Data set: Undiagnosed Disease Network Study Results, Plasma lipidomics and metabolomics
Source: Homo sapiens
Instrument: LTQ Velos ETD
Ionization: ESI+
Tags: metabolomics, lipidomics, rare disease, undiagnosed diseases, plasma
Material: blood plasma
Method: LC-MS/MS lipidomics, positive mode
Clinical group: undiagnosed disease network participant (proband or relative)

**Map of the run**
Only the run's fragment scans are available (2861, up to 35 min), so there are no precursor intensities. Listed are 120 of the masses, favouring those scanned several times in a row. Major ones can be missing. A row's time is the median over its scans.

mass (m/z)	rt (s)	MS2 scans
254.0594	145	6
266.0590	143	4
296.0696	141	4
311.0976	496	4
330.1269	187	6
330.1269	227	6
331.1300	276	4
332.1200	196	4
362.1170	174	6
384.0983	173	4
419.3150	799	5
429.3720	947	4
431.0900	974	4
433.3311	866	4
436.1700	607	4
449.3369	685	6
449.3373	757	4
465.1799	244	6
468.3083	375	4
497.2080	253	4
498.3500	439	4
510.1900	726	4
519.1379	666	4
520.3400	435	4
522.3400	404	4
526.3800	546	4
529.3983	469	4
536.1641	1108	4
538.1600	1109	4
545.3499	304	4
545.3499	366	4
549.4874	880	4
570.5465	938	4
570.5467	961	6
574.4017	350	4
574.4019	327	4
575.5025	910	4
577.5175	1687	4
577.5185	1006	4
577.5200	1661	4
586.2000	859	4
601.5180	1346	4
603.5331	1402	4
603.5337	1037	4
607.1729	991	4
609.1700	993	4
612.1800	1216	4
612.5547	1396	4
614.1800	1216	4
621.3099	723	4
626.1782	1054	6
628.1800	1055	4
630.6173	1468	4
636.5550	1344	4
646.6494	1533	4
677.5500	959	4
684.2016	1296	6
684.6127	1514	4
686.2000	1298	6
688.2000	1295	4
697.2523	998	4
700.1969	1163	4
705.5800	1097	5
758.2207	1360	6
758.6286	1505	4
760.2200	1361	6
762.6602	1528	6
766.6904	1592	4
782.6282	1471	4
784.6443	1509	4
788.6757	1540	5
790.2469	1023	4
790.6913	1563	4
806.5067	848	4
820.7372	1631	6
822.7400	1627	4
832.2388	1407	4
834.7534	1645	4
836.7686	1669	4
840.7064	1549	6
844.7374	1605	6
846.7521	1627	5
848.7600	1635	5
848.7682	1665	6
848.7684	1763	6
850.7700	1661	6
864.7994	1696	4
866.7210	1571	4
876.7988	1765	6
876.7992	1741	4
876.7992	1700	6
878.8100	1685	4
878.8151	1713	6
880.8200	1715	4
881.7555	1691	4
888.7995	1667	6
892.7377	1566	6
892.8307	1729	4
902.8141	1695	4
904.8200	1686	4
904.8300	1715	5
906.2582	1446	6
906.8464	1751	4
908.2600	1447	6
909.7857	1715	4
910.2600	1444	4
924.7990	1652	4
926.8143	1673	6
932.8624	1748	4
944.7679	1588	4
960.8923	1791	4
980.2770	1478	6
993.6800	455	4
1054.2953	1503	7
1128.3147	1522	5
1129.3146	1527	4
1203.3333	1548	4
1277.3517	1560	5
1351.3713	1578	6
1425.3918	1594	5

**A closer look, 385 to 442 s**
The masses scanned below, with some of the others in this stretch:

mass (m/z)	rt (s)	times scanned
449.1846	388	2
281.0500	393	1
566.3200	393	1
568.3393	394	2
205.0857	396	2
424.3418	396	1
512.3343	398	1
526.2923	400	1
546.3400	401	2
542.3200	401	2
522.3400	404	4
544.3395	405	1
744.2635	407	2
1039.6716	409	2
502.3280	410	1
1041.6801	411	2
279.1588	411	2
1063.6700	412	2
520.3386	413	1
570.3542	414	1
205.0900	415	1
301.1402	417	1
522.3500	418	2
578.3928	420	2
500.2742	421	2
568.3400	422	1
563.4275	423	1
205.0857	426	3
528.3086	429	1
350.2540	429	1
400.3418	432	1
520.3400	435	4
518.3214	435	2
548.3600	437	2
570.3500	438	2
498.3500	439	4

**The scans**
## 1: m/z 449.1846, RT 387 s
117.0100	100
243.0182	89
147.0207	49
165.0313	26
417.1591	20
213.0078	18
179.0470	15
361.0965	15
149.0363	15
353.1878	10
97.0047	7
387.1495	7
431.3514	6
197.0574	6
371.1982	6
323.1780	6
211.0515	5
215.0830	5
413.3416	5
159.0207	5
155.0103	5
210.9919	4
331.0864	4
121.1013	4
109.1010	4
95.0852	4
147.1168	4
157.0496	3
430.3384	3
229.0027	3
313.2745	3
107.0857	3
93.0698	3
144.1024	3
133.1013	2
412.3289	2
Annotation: Ion formula probably C20H35O7P2+.
Assigned peaks: 97.0047 CH6O3P+ | 121.1013 C9H13+ | 147.0207 C5H8O3P+ | 149.0363 C5H10O3P+ | 159.0207 C6H8O3P+ | 165.0313 C5H10O4P+ | 179.0470 C6H12O4P+ | 210.9919 C5H9O5P2+ | 211.0515 C10H12O3P+ | 213.0078 C5H11O5P2+ | 215.0830 C10H16O3P+ | 243.0182 C6H13O6P2+ | 323.1780 C18H28O3P+ | 331.0864 C14H21O5P2+ | 353.1878 C19H30O4P+ | 361.0965 C15H23O6P2+ | 387.1495 C18H29O5P2+ | 417.1591 C19H31O6P2+

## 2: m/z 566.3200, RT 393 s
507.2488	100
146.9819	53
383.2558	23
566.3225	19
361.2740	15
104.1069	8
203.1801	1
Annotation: Likely the lipid LPC 20:4 (C28H50NO7P, [M+Na]+).
Assigned peaks: 104.1069 C5H14NO+ | 146.9819 C2H5NaO4P+ | 361.2740 C23H37O3+ | 507.2488 C25H41NaO7P+ | 566.3225 C28H50NNaO7P+ (precursor)

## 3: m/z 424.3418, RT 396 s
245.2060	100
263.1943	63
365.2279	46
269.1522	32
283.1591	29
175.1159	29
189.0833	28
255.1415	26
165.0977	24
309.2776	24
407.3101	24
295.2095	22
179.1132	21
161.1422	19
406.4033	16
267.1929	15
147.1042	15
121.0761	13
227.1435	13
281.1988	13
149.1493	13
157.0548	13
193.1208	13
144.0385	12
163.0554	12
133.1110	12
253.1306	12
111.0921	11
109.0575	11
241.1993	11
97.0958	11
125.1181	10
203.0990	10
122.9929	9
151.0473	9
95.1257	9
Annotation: Ion formula probably C25H46NO4+. Much of the strong signal is not assigned to this ion.

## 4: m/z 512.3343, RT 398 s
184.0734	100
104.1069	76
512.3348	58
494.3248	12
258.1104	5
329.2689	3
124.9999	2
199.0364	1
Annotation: A weak lead: LPC 16:0;O, C24H50NO8P, [M+H]+.
Assigned peaks: 104.1069 C5H14NO+ | 184.0734 C5H15NO4P+ | 258.1104 C8H21NO6P+ | 494.3248 C24H49NO7P+ | 512.3348 C24H51NO8P+ (precursor)

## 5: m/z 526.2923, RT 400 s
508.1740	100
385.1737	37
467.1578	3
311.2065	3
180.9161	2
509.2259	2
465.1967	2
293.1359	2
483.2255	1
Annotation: Ion formula probably C27H45NO7P+. A better scan would help confirm this. Much of the strong signal is not assigned to this ion.

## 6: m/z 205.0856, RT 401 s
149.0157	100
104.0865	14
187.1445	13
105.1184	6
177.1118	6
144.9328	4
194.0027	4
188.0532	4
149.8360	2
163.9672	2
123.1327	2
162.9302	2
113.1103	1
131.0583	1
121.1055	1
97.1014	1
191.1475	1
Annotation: Ion formula C12H13O3+; adduct and structure open. A better scan would help confirm this. Much of the strong signal is not assigned to this ion.

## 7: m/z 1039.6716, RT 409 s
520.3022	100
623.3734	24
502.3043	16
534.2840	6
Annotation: Ion formula probably C52H101N2O14P2+. A better scan would help confirm this. Much of the strong signal is not assigned to this ion.

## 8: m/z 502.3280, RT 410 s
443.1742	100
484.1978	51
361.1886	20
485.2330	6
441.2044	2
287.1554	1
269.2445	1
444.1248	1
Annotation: Ion formula probably C26H49NO6P+. A better scan would help confirm this. Much of the strong signal is not assigned to this ion.

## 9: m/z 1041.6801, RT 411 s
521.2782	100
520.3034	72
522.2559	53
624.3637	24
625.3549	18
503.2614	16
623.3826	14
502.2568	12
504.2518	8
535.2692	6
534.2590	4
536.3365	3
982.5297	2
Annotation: Ion formula probably C52H101N2O14P2+. The selected precursor is its M+2 isotope peak.

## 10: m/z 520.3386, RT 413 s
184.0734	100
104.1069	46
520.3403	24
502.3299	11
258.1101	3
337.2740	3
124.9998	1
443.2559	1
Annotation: Lipid: LPC 18:2 (C26H50NO7P, [M+H]+).
Assigned peaks: 104.1069 C5H14NO+ | 184.0734 C5H15NO4P+ | 502.3299 C26H49NO6P+ | 520.3403 C26H51NO7P+ (precursor)

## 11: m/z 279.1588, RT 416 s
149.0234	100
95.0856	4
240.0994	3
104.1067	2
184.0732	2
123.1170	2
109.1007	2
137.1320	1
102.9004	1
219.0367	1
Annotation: [M+H]+ of C16H22O4; a weak lead is Dibutyl phthalate, CCCCOC(=O)c1ccccc1C(=O)OCCCC or something close to it. Class: Benzene and substituted derivatives.
Assigned peaks: 149.0234 C8H5O3+

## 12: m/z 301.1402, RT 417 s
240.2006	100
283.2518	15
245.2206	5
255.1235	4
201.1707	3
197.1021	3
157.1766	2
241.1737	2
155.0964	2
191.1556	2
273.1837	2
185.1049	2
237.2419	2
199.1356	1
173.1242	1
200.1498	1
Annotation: Ion formula C16H22NaO4+; adduct and structure open. This ion alone may not settle the call. Much of the strong signal is not assigned to this ion.

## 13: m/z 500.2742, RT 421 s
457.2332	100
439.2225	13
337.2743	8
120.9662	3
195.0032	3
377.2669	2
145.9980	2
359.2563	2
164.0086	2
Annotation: A weak lead: LPE 18:2, C23H44NO7P, [M+Na]+.
Assigned peaks: 337.2743 C21H37O3+ | 439.2225 C21H37NaO6P+ | 457.2332 C21H39NaO7P+

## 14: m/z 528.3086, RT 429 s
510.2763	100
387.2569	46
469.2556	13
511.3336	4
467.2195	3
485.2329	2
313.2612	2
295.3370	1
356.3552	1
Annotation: Ion formula probably C27H47NO7P+. A better scan would help confirm this.
Assigned peaks: 510.2763 C27H43O7P+•

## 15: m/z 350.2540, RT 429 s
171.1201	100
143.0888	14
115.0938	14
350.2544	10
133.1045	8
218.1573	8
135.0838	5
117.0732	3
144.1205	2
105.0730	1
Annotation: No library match. Formula candidates: C18H40NOS2+ 0.17.

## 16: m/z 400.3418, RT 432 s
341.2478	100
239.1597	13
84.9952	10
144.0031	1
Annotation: Ion formula C23H46NO4+; adduct and structure open. A better scan would help confirm this. Much of the strong signal is not assigned to this ion.

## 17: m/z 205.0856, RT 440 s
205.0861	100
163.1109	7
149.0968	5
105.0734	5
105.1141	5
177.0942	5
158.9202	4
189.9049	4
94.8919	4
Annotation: Ion formula probably C12H13O3+. A better scan would help confirm this.

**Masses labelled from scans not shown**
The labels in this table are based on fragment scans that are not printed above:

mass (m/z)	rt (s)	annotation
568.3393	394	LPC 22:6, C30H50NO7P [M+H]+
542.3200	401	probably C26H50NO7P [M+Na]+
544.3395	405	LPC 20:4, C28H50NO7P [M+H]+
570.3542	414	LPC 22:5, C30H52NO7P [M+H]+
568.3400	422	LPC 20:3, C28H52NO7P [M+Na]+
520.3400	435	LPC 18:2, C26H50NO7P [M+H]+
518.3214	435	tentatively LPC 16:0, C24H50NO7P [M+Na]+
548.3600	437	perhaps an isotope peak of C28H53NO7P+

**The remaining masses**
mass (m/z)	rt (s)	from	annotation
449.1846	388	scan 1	tentatively C20H35O7P2+
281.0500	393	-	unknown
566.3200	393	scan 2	likely LPC 20:4, C28H50NO7P [M+Na]+
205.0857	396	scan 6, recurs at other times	probably C12H13O3+ (the spectrum may be mixed) (perhaps background, or a peak's tail)
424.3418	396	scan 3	tentatively C25H46NO4+ (the spectrum may be mixed)
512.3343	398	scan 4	tentatively LPC 16:0;O, C24H50NO8P [M+H]+
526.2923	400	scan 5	tentatively C27H45NO7P+ (the spectrum may be mixed)
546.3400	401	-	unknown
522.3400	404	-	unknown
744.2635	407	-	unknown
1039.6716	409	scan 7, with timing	probably [2M+H]+ of the molecule that gives 520.3386 (LPC 18:2)
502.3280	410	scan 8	tentatively C26H49NO6P+ (the spectrum may be mixed)
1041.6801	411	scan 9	perhaps an isotope peak of C52H101N2O14P2+
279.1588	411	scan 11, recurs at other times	tentatively Dibutyl phthalate or an isomer, C16H22O4 [M+H]+, usually a lab contaminant (perhaps background, or a peak's tail)
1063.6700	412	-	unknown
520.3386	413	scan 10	LPC 18:2, C26H50NO7P [M+H]+
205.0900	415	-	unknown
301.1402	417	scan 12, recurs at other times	probably C16H22NaO4+ (the spectrum may be mixed) (perhaps background, or a peak's tail)
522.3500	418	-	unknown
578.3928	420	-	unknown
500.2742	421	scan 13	tentatively LPE 18:2, C23H44NO7P [M+Na]+
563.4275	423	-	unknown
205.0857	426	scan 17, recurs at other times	tentatively C12H13O3+ (perhaps background, or a peak's tail)
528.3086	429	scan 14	tentatively C27H47NO7P+
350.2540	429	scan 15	unknown
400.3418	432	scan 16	probably C23H46NO4+ (the spectrum may be mixed)
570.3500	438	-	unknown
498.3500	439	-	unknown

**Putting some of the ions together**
- At 413 s, 2 masses probably come from one molecule, LPC 18:2 (C26H50NO7P): 520.3386 [M+H]+ and 1039.6716 [2M+H]+.